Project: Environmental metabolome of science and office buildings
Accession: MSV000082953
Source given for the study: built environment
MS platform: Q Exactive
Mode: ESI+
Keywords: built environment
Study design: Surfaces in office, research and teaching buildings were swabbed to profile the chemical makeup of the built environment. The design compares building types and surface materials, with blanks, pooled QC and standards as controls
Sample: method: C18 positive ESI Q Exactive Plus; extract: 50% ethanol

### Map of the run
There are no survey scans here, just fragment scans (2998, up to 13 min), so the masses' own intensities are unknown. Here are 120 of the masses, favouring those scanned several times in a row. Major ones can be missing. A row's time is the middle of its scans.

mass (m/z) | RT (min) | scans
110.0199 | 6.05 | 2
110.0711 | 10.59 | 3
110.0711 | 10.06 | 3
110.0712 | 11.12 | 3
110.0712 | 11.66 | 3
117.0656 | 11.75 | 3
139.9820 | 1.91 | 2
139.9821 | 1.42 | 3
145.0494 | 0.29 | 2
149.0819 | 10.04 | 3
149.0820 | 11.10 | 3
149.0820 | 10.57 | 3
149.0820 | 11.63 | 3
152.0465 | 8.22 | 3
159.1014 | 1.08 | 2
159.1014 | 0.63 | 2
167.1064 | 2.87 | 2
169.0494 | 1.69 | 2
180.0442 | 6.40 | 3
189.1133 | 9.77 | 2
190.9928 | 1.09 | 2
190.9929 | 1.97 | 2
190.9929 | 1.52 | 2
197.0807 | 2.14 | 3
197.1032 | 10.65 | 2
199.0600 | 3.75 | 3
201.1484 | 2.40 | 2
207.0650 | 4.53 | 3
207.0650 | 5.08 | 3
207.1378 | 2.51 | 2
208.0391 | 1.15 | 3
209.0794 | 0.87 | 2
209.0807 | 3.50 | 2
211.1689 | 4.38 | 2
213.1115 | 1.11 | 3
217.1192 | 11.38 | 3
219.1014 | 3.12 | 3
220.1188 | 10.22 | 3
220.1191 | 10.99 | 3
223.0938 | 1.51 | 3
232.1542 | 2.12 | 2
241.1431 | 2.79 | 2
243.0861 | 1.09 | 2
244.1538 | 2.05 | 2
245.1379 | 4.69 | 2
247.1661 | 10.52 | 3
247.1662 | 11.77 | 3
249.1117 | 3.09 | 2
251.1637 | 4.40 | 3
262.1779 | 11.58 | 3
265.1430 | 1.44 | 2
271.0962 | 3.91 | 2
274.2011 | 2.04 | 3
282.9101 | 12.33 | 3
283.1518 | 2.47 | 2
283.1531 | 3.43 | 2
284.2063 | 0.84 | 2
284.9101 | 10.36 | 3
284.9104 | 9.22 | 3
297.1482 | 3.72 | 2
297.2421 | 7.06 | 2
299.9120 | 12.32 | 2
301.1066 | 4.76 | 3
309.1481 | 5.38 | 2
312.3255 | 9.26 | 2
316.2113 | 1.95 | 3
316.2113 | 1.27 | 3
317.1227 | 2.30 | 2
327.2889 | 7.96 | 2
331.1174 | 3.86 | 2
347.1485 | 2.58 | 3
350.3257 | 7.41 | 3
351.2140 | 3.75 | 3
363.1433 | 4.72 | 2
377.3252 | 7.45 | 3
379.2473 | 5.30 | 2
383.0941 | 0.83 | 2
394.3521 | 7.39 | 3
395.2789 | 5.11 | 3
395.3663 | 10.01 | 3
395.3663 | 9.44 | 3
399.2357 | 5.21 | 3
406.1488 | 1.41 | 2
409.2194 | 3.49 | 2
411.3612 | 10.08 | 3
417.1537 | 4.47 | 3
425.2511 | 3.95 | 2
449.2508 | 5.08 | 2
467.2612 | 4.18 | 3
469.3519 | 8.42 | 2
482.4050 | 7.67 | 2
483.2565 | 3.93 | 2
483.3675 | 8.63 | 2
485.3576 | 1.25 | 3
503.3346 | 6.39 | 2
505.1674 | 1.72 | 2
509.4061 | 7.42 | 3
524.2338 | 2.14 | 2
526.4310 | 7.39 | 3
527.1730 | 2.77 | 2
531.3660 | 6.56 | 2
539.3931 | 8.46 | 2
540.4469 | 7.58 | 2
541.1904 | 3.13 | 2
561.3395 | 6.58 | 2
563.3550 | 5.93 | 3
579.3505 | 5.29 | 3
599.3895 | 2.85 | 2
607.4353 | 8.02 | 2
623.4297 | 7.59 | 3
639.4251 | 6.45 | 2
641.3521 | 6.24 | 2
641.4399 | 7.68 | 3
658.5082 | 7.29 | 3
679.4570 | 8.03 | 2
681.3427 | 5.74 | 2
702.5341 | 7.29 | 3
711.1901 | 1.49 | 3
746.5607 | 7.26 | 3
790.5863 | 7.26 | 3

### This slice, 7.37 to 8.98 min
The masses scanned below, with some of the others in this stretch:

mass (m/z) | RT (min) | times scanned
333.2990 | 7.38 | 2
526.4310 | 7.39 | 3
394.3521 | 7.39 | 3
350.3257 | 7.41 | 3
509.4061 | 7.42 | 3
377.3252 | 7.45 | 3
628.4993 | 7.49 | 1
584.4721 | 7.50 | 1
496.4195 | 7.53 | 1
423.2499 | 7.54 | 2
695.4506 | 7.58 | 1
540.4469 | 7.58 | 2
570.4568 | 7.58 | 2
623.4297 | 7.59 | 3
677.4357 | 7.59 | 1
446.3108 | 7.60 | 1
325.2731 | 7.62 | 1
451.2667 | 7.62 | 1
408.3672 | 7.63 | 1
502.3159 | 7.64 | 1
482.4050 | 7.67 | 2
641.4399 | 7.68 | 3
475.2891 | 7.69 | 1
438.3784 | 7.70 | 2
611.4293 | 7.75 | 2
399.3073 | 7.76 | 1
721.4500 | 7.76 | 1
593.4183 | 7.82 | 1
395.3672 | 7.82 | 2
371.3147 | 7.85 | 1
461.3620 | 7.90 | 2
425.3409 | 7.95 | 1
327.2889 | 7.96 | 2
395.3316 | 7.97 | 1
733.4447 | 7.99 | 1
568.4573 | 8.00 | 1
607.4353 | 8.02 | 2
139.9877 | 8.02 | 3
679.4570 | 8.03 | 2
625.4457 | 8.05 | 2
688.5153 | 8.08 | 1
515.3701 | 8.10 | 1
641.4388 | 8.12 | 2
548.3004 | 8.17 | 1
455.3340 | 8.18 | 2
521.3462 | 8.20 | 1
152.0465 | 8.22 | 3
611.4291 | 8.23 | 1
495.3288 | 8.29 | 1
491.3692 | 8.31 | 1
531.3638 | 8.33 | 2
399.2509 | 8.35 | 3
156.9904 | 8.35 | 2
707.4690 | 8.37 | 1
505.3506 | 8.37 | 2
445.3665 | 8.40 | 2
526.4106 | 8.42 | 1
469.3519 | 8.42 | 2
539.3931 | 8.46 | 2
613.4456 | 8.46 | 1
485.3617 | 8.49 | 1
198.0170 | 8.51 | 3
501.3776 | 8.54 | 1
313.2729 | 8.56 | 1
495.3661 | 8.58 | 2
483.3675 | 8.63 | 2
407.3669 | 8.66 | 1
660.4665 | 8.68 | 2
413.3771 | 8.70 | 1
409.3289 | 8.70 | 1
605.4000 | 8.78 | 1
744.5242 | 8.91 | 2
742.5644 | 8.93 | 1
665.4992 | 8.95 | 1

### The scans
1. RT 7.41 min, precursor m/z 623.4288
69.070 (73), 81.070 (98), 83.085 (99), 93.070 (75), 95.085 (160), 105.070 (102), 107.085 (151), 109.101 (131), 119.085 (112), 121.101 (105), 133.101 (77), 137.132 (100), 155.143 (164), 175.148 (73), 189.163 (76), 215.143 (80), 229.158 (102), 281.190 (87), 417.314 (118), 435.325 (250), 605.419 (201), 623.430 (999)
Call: The ion is C39H59O6+. Confidence 0.96.
Fragment ions:
- m/z 623.430 C39H59O6+ precursor
- m/z 605.419 C39H57O5+
- m/z 435.325 C30H43O2+
- m/z 417.314 C30H41O+
- m/z 281.190 C20H25O+
- m/z 229.158 C16H21O+
- m/z 215.143 C15H19O+
- m/z 189.163 C14H21+
- m/z 175.148 C13H19+
- m/z 155.143 C10H19O+
- m/z 137.132 C10H17+
- m/z 133.101 C10H13+
- m/z 119.085 C9H11+
- m/z 109.101 C8H13+
- m/z 107.085 C8H11+
- m/z 105.070 C8H9+
- m/z 95.085 C7H11+
- m/z 93.070 C7H9+
- m/z 83.085 C6H11+
- m/z 81.070 C6H9+
- m/z 69.070 C5H9+

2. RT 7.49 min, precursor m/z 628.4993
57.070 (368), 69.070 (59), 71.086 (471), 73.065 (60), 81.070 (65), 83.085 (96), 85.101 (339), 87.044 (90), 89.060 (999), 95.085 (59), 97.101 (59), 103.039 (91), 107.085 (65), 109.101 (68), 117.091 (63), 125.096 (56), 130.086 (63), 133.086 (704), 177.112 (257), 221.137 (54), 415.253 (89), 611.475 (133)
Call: The ion is C32H70NO10+. Confidence 0.99. Class: Organooxygen compounds.
Fragment ions:
- m/z 415.253 C18H39O10+
- m/z 221.137 C10H21O5+
- m/z 177.112 C8H17O4+
- m/z 133.086 C6H13O3+
- m/z 117.091 C6H13O2+
- m/z 109.101 C8H13+
- m/z 107.085 C8H11+
- m/z 103.039 C4H7O3+
- m/z 97.101 C7H13+
- m/z 95.085 C7H11+
- m/z 89.060 C4H9O2+
- m/z 87.044 C4H7O2+
- m/z 85.101 C6H13+
- m/z 83.085 C6H11+
- m/z 81.070 C6H9+
- m/z 73.065 C4H9O+
- m/z 71.086 C5H11+
- m/z 69.070 C5H9+
- m/z 57.070 C4H9+

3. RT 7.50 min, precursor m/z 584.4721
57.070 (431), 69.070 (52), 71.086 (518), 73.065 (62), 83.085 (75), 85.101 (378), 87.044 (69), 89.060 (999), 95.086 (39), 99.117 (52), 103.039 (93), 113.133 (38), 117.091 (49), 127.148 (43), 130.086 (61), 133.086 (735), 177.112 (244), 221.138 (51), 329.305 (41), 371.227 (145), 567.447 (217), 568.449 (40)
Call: The ion is C30H66NO9+. Confidence 0.99. Class: Organooxygen compounds.
Fragment ions:
- m/z 567.447 C30H63O9+
- m/z 371.227 C16H35O9+
- m/z 221.138 C10H21O5+
- m/z 177.112 C8H17O4+
- m/z 133.086 C6H13O3+
- m/z 127.148 C9H19+
- m/z 117.091 C6H13O2+
- m/z 103.039 C4H7O3+
- m/z 99.117 C7H15+
- m/z 89.060 C4H9O2+
- m/z 87.044 C4H7O2+
- m/z 85.101 C6H13+
- m/z 83.085 C6H11+
- m/z 73.065 C4H9O+
- m/z 71.086 C5H11+
- m/z 69.070 C5H9+
- m/z 57.070 C4H9+

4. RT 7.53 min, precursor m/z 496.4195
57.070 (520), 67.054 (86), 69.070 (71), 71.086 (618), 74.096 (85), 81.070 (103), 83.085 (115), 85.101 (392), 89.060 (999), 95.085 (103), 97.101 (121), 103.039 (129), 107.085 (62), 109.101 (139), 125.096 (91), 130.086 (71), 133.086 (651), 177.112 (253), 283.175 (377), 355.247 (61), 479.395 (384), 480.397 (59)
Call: Likely formula C26H54O7 ([M+NH4]+, ion C26H58NO7+). Confidence 0.95. Class: Organooxygen compounds.
Candidates for C26H54O7 [M+NH4]+, with the chance of each:
- 3,6,9,12,15,18-Hexaoxadotriacontan-1-ol, CCCCCCCCCCCCCCOCCOCCOCCOCCOCCOCCO 0.48
- not listed 0.52
Fragment ions:
- m/z 479.395 C26H55O7+
- m/z 283.175 C12H27O7+
- m/z 109.101 C8H13+
- m/z 107.085 C8H11+
- m/z 103.039 C4H7O3+
- m/z 97.101 C7H13+
- m/z 95.085 C7H11+
- m/z 85.101 C6H13+
- m/z 83.085 C6H11+
- m/z 81.070 C6H9+
- m/z 71.086 C5H11+
- m/z 69.070 C5H9+
- m/z 67.054 C5H7+
- m/z 57.070 C4H9+

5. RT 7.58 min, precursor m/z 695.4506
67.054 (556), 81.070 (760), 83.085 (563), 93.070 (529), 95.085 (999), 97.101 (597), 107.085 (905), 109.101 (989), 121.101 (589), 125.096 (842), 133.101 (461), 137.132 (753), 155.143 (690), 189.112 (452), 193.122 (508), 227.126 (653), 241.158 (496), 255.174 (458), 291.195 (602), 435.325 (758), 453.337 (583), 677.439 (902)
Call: Formula C42H62O8 ([M+H]+), rings plus double bonds: 12. No structure assigned.
Fragment ions:
- m/z 677.439 C42H61O7+
- m/z 453.337 C30H45O3+
- m/z 435.325 C30H43O2+
- m/z 291.195 C18H27O3+
- m/z 255.174 C18H23O+
- m/z 241.158 C17H21O+
- m/z 193.122 C12H17O2+
- m/z 189.112 C9H17O4+
- m/z 155.143 C10H19O+
- m/z 137.132 C10H17+
- m/z 133.101 C10H13+
- m/z 109.101 C8H13+
- m/z 107.085 C8H11+
- m/z 97.101 C7H13+
- m/z 95.085 C7H11+
- m/z 93.070 C7H9+
- m/z 83.085 C6H11+
- m/z 81.070 C6H9+
- m/z 67.054 C5H7+

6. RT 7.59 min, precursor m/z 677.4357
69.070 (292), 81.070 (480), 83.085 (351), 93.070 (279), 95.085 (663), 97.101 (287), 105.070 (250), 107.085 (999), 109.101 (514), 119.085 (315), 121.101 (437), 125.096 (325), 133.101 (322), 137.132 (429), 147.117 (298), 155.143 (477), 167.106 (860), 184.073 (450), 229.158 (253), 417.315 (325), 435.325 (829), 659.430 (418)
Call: By mass alone: 155.143 C10H19O+, 147.117 C11H15+, 137.132 C10H17+, 133.101 C10H13+, 119.085 C9H11+, 109.101 C8H13+, 107.085 C8H11+, 105.070 C8H9+, 97.101 C7H13+, 95.085 C7H11+, 93.070 C7H9+, 83.085 C6H11+, 81.070 C6H9+, 69.070 C5H9+. Tentative formulas, best first: C37H61N2O9+, score 0.41.

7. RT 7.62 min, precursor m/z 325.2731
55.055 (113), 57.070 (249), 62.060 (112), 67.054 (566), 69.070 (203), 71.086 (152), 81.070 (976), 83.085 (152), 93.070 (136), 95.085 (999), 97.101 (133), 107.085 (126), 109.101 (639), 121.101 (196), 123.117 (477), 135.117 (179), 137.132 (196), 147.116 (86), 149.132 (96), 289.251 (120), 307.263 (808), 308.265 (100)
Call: The ion is C20H37O3+. Confidence 1.00.
Fragment ions:
- m/z 307.263 C20H35O2+
- m/z 149.132 C11H17+
- m/z 147.116 C11H15+
- m/z 137.132 C10H17+
- m/z 135.117 C10H15+
- m/z 123.117 C9H15+
- m/z 109.101 C8H13+
- m/z 107.085 C8H11+
- m/z 97.101 C7H13+
- m/z 95.085 C7H11+
- m/z 93.070 C7H9+
- m/z 83.085 C6H11+
- m/z 81.070 C6H9+
- m/z 71.086 C5H11+
- m/z 69.070 C5H9+
- m/z 67.054 C5H7+
- m/z 57.070 C4H9+
- m/z 55.055 C4H7+

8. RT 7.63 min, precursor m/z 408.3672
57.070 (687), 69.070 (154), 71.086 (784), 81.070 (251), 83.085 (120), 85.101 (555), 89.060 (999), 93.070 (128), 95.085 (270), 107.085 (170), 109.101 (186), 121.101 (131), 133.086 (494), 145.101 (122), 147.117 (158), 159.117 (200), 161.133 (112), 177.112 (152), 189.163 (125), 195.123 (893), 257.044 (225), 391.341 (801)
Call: Likely formula C22H46O5 ([M+NH4]+, ion C22H50NO5+). Confidence 0.97.
Candidates for C22H46O5 [M+NH4]+, with the chance of each:
- 2-[2-[2-(2-tetradecoxyethoxy)ethoxy]ethoxy]ethanol, CCCCCCCCCCCCCCOCCOCCOCCOCCO 0.43
- not listed 0.57
Fragment ions:
- m/z 391.341 C22H47O5+
- m/z 195.123 C8H19O5+
- m/z 189.163 C14H21+
- m/z 161.133 C12H17+
- m/z 159.117 C12H15+
- m/z 147.117 C11H15+
- m/z 145.101 C11H13+
- m/z 109.101 C8H13+
- m/z 107.085 C8H11+
- m/z 95.085 C7H11+
- m/z 93.070 C7H9+
- m/z 85.101 C6H13+
- m/z 83.085 C6H11+
- m/z 81.070 C6H9+
- m/z 71.086 C5H11+
- m/z 69.070 C5H9+
- m/z 57.070 C4H9+

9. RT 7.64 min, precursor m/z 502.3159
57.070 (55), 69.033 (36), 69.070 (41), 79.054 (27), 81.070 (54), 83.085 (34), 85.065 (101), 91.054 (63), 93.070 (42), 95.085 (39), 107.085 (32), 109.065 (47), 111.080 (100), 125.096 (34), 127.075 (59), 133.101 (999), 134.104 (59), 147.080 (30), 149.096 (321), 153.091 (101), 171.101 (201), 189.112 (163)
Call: Level 3: C29H40O6 | [M+NH4]+ | CCCc1ccc(C2OC(C(O)CO)C3OC(c4ccc(CCC)cc4)OC(CCC)C3O2)cc1 or isomer.
Fragment ions:
- m/z 189.112 C9H17O4+
- m/z 171.101 C9H15O3+
- m/z 153.091 C9H13O2+
- m/z 149.096 C10H13O+
- m/z 147.080 C10H11O+
- m/z 133.101 C10H13+
- m/z 109.065 C7H9O+
- m/z 91.054 C7H7+
- m/z 85.065 C5H9O+
- m/z 79.054 C6H7+

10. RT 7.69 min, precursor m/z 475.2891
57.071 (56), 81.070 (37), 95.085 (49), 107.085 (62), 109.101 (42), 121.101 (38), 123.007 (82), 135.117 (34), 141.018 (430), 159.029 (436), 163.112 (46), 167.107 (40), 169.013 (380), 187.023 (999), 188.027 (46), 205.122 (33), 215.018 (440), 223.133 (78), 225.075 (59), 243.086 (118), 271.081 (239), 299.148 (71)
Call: Likely formula C24H42O9 ([M+H]+, ion C24H43O9+). Confidence 0.95.
Fragment ions:
- m/z 299.148 C15H23O6+
- m/z 243.086 C11H15O6+
- m/z 225.075 C11H13O5+
- m/z 223.133 C13H19O3+
- m/z 215.018 C8H7O7+
- m/z 187.023 C7H7O6+
- m/z 169.013 C7H5O5+
- m/z 167.107 C10H15O2+
- m/z 163.112 C11H15O+
- m/z 159.029 C6H7O5+
- m/z 141.018 C6H5O4+
- m/z 109.101 C8H13+
- m/z 107.085 C8H11+
- m/z 95.085 C7H11+

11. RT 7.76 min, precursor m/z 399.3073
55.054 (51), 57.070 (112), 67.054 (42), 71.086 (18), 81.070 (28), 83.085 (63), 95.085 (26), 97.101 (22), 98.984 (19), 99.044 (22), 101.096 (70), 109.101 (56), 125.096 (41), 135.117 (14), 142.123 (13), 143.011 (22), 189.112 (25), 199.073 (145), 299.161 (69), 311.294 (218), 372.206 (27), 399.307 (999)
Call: Likely formula C21H44O5 ([M+Na]+, ion C21H44NaO5+). Another ion of the same compound would help confirm this. Confidence 0.91.
Fragment ions:
- m/z 399.307 C21H44NaO5+ precursor
- m/z 311.294 C20H39O2+
- m/z 189.112 C9H17O4+
- m/z 135.117 C10H15+
- m/z 109.101 C8H13+
- m/z 101.096 C6H13O+
- m/z 99.044 C5H7O2+
- m/z 97.101 C7H13+
- m/z 95.085 C7H11+
- m/z 83.085 C6H11+
- m/z 81.070 C6H9+
- m/z 71.086 C5H11+
- m/z 67.054 C5H7+
- m/z 57.070 C4H9+
- m/z 55.054 C4H7+

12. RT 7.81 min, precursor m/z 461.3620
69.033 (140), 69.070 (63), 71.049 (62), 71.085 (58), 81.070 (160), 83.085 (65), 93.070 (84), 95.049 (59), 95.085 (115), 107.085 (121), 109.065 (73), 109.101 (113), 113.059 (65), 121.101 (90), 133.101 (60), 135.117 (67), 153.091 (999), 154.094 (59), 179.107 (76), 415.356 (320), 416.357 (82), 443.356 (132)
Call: The ion is C29H49O4+. Confidence 0.99.
Fragment ions:
- m/z 415.356 C28H47O2+
- m/z 179.107 C11H15O2+
- m/z 153.091 C9H13O2+
- m/z 135.117 C10H15+
- m/z 133.101 C10H13+
- m/z 113.059 C6H9O2+
- m/z 109.101 C8H13+
- m/z 109.065 C7H9O+
- m/z 107.085 C8H11+
- m/z 95.085 C7H11+
- m/z 95.049 C6H7O+
- m/z 93.070 C7H9+
- m/z 83.085 C6H11+
- m/z 81.070 C6H9+
- m/z 71.085 C5H11+
- m/z 71.049 C4H7O+
- m/z 69.070 C5H9+
- m/z 69.033 C4H5O+

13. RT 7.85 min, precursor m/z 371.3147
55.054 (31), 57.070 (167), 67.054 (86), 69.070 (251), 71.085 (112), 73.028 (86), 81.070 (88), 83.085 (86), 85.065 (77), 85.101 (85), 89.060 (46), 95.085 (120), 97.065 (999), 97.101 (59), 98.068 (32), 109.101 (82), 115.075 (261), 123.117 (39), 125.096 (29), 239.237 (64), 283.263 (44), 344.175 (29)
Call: Likely formula C22H42O4 ([M+H]+, ion C22H43O4+). Confidence 0.88. Class: Fatty Acyls.
Fragment ions:
- m/z 283.263 C18H35O2+
- m/z 239.237 C16H31O+
- m/z 115.075 C6H11O2+
- m/z 109.101 C8H13+
- m/z 97.101 C7H13+
- m/z 97.065 C6H9O+
- m/z 95.085 C7H11+
- m/z 85.101 C6H13+
- m/z 85.065 C5H9O+
- m/z 83.085 C6H11+
- m/z 81.070 C6H9+
- m/z 73.028 C3H5O2+
- m/z 71.085 C5H11+
- m/z 69.070 C5H9+
- m/z 67.054 C5H7+
- m/z 57.070 C4H9+

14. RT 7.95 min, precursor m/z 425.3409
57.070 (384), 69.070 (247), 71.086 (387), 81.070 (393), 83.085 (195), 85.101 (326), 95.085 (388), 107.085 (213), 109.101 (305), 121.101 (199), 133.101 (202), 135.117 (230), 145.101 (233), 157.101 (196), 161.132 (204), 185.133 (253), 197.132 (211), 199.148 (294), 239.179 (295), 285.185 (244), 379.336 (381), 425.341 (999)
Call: The ion is C29H45O2+. Confidence 0.93.
Fragment ions:
- m/z 425.341 C29H45O2+ precursor
- m/z 379.336 C28H43+
- m/z 285.185 C19H25O2+
- m/z 239.179 C18H23+
- m/z 199.148 C15H19+
- m/z 197.132 C15H17+
- m/z 185.133 C14H17+
- m/z 161.132 C12H17+
- m/z 157.101 C12H13+
- m/z 145.101 C11H13+
- m/z 135.117 C10H15+
- m/z 133.101 C10H13+
- m/z 109.101 C8H13+
- m/z 107.085 C8H11+
- m/z 95.085 C7H11+
- m/z 85.101 C6H13+
- m/z 83.085 C6H11+
- m/z 81.070 C6H9+
- m/z 71.086 C5H11+
- m/z 69.070 C5H9+
- m/z 57.070 C4H9+

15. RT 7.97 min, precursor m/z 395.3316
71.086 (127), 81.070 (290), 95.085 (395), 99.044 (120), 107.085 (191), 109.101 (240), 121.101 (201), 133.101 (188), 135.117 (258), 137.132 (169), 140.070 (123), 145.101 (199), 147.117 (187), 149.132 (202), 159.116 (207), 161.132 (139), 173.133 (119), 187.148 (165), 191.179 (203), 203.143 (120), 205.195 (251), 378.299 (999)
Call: By mass alone: 173.133 C13H17+, 161.132 C12H17+, 159.116 C12H15+, 149.132 C11H17+, 147.117 C11H15+, 145.101 C11H13+, 140.070 C7H10NO2+, 137.132 C10H17+, 135.117 C10H15+, 133.101 C10H13+, 109.101 C8H13+, 107.085 C8H11+, 99.044 C5H7O2+, 95.085 C7H11+, 81.070 C6H9+, 71.086 C5H11+.

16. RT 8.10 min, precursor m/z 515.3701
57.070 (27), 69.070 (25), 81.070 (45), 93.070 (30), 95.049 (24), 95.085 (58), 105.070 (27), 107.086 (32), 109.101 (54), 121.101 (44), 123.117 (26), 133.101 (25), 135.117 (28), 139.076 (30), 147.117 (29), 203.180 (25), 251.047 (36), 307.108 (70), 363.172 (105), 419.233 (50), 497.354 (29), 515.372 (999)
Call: Tentative composition C30H52NaO5+. This spectrum alone may not be enough to confirm it. Confidence 0.59.
Fragment ions:
- m/z 515.372 C30H52NaO5+ precursor
- m/z 203.180 C15H23+
- m/z 147.117 C11H15+
- m/z 139.076 C8H11O2+
- m/z 135.117 C10H15+
- m/z 133.101 C10H13+
- m/z 123.117 C9H15+
- m/z 109.101 C8H13+
- m/z 107.086 C8H11+
- m/z 105.070 C8H9+
- m/z 95.085 C7H11+
- m/z 95.049 C6H7O+
- m/z 93.070 C7H9+
- m/z 81.070 C6H9+
- m/z 69.070 C5H9+
- m/z 57.070 C4H9+

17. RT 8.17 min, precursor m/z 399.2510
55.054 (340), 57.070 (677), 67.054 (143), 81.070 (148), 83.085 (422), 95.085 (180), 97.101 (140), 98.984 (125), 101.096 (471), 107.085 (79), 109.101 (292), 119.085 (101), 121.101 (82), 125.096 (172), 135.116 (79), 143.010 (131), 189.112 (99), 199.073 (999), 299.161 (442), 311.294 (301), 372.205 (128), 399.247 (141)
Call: [M+H]+ of C18H39O7P, probably Tri(butoxyethyl)phosphate, CCCCOCCOP(=O)(OCCOCCCC)OCCOCCCC. Confidence 0.75. Class: Organic phosphoric acids and derivatives.
Candidates for C18H39O7P [M+H]+, with the chance of each:
- Tri(butoxyethyl)phosphate, CCCCOCCOP(=O)(OCCOCCCC)OCCOCCCC 0.75
- not listed 0.25
Fragment ions:
- m/z 399.247 C18H40O7P+ precursor
- m/z 299.161 C12H28O6P+ (piece *OP(=O)(OCCOCCCC)OCCOCCCC)
- m/z 199.073 C6H16O5P+
- m/z 189.112 C9H17O4+
- m/z 143.010 C2H8O5P+
- m/z 135.116 C10H15+
- m/z 119.085 C9H11+
- m/z 109.101 C8H13+
- m/z 107.085 C8H11+
- m/z 101.096 C6H13O+ (piece *CCOCCCC)
- m/z 98.984 H4O4P+
- m/z 97.101 C7H13+
- m/z 95.085 C7H11+
- m/z 83.085 C6H11+
- m/z 81.070 C6H9+
- m/z 67.054 C5H7+
- m/z 57.070 C4H9+ (piece *CCCC)
- m/z 55.054 C4H7+

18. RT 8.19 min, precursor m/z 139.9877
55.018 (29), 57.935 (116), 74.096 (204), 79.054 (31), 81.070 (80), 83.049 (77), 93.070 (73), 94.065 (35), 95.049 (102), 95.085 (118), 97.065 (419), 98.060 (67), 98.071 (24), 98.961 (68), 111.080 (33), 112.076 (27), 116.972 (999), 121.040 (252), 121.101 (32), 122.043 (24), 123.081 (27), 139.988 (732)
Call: Likely inorganic or metal-containing ion. A better scan would help confirm this. Confidence 0.78.

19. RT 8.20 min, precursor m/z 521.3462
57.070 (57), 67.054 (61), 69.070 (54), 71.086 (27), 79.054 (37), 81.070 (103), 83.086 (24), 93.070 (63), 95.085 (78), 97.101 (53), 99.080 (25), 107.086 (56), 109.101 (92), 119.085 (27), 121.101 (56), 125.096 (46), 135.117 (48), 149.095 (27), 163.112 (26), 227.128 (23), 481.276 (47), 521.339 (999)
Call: By mass alone: 163.112 C11H15O+, 149.095 C10H13O+, 135.117 C10H15+, 119.085 C9H11+, 109.101 C8H13+, 107.086 C8H11+, 99.080 C6H11O+, 97.101 C7H13+, 95.085 C7H11+, 93.070 C7H9+, 83.086 C6H11+, 81.070 C6H9+, 79.054 C6H7+, 71.086 C5H11+, 69.070 C5H9+, 67.054 C5H7+, 57.070 C4H9+.

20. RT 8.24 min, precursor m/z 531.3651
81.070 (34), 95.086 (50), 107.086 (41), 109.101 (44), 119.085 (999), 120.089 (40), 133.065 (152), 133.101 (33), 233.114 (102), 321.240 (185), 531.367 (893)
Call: Tentative composition C30H52NaO6+. Confidence 0.51.
Fragment ions:
- m/z 531.367 C30H52NaO6+ precursor
- m/z 321.240 C18H34NaO3+
- m/z 233.114 C12H18NaO3+
- m/z 133.065 C9H9O+
- m/z 119.085 C9H11+
- m/z 109.101 C8H13+
- m/z 107.086 C8H11+
- m/z 95.086 C7H11+

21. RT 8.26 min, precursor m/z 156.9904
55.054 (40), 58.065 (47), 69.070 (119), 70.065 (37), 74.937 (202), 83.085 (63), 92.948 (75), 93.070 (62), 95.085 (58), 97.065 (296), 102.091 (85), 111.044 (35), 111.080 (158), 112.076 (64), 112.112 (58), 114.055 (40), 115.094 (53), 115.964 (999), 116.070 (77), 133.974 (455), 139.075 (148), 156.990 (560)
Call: Unassigned.

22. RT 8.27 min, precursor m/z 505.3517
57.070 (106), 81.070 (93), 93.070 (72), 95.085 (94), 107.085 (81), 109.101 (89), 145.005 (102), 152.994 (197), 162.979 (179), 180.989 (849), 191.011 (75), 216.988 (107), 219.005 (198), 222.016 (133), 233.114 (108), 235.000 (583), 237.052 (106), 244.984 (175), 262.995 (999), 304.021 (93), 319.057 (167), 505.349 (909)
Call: By mass alone: 109.101 C8H13+, 107.085 C8H11+, 95.085 C7H11+, 93.070 C7H9+, 81.070 C6H9+, 57.070 C4H9+.

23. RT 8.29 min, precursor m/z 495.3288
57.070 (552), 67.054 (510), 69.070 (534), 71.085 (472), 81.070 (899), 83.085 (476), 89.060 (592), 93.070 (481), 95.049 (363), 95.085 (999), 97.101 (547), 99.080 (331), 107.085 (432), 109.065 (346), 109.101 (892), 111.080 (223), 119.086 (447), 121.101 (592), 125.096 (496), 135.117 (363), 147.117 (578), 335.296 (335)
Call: By mass alone: 147.117 C11H15+, 135.117 C10H15+, 119.086 C9H11+, 111.080 C7H11O+, 109.101 C8H13+, 109.065 C7H9O+, 107.085 C8H11+, 99.080 C6H11O+, 97.101 C7H13+, 95.085 C7H11+, 95.049 C6H7O+, 93.070 C7H9+, 89.060 C4H9O2+, 83.085 C6H11+, 81.070 C6H9+, 71.085 C5H11+, 69.070 C5H9+, 67.054 C5H7+, 57.070 C4H9+. Tentative formulas, best first: C26H48NaO7+, score 0.12. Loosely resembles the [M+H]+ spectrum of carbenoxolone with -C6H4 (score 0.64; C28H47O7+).

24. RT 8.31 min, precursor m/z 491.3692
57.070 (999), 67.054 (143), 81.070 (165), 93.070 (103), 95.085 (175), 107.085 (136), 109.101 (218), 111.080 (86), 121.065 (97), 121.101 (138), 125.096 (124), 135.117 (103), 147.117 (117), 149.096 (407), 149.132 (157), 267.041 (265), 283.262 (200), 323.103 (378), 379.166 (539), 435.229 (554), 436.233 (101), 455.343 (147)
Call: By mass alone: 149.132 C11H17+, 149.096 C10H13O+, 147.117 C11H15+, 135.117 C10H15+, 121.065 C8H9O+, 111.080 C7H11O+, 109.101 C8H13+, 107.085 C8H11+, 95.085 C7H11+, 93.070 C7H9+, 81.070 C6H9+, 67.054 C5H7+, 57.070 C4H9+.

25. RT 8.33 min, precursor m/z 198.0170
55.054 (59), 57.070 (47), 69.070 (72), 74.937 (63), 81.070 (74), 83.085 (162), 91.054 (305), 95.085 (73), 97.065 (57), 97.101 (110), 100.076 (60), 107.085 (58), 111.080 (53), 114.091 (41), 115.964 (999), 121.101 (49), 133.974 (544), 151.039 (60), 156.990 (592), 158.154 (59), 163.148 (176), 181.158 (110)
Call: Unassigned.

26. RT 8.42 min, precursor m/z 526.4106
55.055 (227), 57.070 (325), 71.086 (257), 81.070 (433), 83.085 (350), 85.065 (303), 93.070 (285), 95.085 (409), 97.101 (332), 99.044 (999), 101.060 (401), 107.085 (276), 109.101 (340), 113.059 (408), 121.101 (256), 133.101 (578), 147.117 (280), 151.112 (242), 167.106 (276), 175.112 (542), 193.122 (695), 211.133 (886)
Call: Likely formula C30H52O6 ([M+NH4]+, ion C30H56NO6+). Confidence 0.90.
Fragment ions:
- m/z 211.133 C12H19O3+
- m/z 193.122 C12H17O2+
- m/z 175.112 C12H15O+
- m/z 167.106 C10H15O2+
- m/z 151.112 C10H15O+
- m/z 147.117 C11H15+
- m/z 133.101 C10H13+
- m/z 113.059 C6H9O2+
- m/z 109.101 C8H13+
- m/z 107.085 C8H11+
- m/z 101.060 C5H9O2+
- m/z 99.044 C5H7O2+
- m/z 97.101 C7H13+
- m/z 95.085 C7H11+
- m/z 93.070 C7H9+
- m/z 85.065 C5H9O+
- m/z 83.085 C6H11+
- m/z 81.070 C6H9+
- m/z 71.086 C5H11+
- m/z 57.070 C4H9+
- m/z 55.055 C4H7+

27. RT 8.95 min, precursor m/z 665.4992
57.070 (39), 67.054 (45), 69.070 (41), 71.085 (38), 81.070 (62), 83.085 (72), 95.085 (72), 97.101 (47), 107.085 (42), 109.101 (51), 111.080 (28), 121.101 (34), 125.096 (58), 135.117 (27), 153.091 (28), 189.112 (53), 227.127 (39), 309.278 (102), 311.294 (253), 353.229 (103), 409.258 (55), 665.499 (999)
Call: By mass alone: 135.117 C10H15+, 111.080 C7H11O+, 109.101 C8H13+, 107.085 C8H11+, 97.101 C7H13+, 95.085 C7H11+, 83.085 C6H11+, 81.070 C6H9+, 71.085 C5H11+, 69.070 C5H9+, 67.054 C5H7+, 57.070 C4H9+.

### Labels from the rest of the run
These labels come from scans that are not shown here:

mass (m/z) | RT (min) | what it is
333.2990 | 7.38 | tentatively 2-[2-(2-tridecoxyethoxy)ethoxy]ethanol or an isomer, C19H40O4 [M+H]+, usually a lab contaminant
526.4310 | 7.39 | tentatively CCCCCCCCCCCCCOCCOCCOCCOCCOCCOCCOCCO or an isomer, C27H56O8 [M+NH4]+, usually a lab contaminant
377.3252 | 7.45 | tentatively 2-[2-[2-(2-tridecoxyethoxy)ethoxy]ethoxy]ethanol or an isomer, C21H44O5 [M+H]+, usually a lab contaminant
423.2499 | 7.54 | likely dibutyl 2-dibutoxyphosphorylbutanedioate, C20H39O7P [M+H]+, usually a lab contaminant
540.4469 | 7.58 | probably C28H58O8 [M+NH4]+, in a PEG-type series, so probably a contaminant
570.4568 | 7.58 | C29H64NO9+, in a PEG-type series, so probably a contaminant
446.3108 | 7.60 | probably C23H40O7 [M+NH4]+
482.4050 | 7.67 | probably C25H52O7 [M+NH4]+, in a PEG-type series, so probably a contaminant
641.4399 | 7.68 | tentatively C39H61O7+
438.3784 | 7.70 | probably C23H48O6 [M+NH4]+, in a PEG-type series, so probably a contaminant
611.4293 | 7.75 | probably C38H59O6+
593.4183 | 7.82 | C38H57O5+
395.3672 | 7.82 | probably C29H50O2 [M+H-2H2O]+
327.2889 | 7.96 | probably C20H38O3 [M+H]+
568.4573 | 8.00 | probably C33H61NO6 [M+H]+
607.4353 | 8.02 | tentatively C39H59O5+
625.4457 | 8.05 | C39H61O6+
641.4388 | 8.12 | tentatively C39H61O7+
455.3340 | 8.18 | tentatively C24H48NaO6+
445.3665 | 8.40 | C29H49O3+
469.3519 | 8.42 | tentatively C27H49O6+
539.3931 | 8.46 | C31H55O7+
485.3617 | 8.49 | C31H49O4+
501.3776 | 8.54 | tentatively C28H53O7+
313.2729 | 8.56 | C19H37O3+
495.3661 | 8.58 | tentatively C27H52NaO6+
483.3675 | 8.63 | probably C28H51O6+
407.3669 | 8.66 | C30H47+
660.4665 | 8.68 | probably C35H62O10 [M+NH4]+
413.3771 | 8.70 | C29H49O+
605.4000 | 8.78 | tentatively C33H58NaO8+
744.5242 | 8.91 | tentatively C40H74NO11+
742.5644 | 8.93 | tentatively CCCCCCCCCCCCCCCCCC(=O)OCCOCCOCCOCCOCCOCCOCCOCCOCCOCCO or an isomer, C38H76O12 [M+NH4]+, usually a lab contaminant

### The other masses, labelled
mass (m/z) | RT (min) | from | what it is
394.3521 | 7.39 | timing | probably [M+NH4]+ of the molecule that gives 377.3252 (C21H44O5), usually a lab contaminant
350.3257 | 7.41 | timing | probably [M+NH4]+ of the molecule that gives 333.2990 (tentatively 2-[2-(2-tridecoxyethoxy)ethoxy]ethanol or an isomer), usually a lab contaminant
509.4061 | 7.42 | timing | probably [M+H]+ of the molecule that gives 526.4310 (tentatively CCCCCCCCCCCCCOCCOCCOCCOCCOCCOCCOCCO or an isomer), usually a lab contaminant
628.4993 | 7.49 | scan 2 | C32H70NO10+, in a PEG-type series, so probably a contaminant
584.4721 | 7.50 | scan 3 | C30H66NO9+, in a PEG-type series, so probably a contaminant
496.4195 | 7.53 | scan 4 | probably C26H54O7 [M+NH4]+, in a PEG-type series, so probably a contaminant
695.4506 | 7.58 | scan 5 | probably C42H62O8 [M+H]+
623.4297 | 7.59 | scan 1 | C39H59O6+
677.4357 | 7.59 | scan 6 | unlabelled
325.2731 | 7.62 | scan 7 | C20H37O3+
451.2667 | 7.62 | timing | probably [M+Na]+ of the molecule that gives 446.3108 (C23H40O7)
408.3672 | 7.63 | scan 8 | probably C22H46O5 [M+NH4]+, in a PEG-type series, so probably a contaminant
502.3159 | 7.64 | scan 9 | tentatively CCCc1ccc(C2OC(C(O)CO)C3OC(c4ccc(CCC)cc4)OC(CCC)C3O2)cc1 or an isomer, C29H40O6 [M+NH4]+
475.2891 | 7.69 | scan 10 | probably C24H42O9 [M+H]+
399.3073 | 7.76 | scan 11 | probably C21H44O5 [M+Na]+
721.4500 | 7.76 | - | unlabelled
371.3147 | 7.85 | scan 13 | probably C22H42O4 [M+H]+
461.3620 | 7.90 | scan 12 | C29H49O4+
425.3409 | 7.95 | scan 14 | C29H45O2+
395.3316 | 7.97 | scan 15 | unlabelled
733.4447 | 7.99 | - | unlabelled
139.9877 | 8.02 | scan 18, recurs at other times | probably an inorganic or metal-containing ion (perhaps background, or a peak's tail)
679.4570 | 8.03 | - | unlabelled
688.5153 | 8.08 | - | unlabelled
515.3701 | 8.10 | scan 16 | tentatively C30H52NaO5+
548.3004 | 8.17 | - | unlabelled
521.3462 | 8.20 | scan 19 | unlabelled
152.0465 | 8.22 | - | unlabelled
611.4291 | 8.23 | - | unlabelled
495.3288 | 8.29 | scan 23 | unlabelled
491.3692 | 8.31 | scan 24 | unlabelled
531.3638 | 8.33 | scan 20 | tentatively C30H52NaO6+
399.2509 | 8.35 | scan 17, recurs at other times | likely Tri(butoxyethyl)phosphate, C18H39O7P [M+H]+, usually a lab contaminant (perhaps background, or a peak's tail)
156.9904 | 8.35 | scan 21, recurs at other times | unlabelled (perhaps background, or a peak's tail)
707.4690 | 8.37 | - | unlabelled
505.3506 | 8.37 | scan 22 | unlabelled
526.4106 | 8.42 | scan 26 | probably C30H52O6 [M+NH4]+
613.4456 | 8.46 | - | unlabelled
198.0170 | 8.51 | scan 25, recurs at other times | unlabelled (perhaps background, or a peak's tail)
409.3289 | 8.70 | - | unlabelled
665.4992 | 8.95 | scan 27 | unlabelled

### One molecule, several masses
- At 7.38 min, 2 masses probably come from one molecule, tentatively 2-[2-(2-tridecoxyethoxy)ethoxy]ethanol or an isomer (C19H40O4), usually a lab contaminant: 333.2990 [M+H]+ and 350.3257 [M+NH4]+.
- At 7.39 min, 2 masses probably come from one molecule, tentatively CCCCCCCCCCCCCOCCOCCOCCOCCOCCOCCOCCO or an isomer (C27H56O8), usually a lab contaminant: 526.4310 [M+NH4]+ and 509.4061 [M+H]+.
- At 7.45 min, 2 masses probably come from one molecule, tentatively 2-[2-[2-(2-tridecoxyethoxy)ethoxy]ethoxy]ethanol or an isomer (C21H44O5), usually a lab contaminant: 377.3252 [M+H]+ and 394.3521 [M+NH4]+.
- At 7.60 min, 2 masses probably come from one molecule, C23H40O7: 446.3108 [M+NH4]+ and 451.2667 [M+Na]+.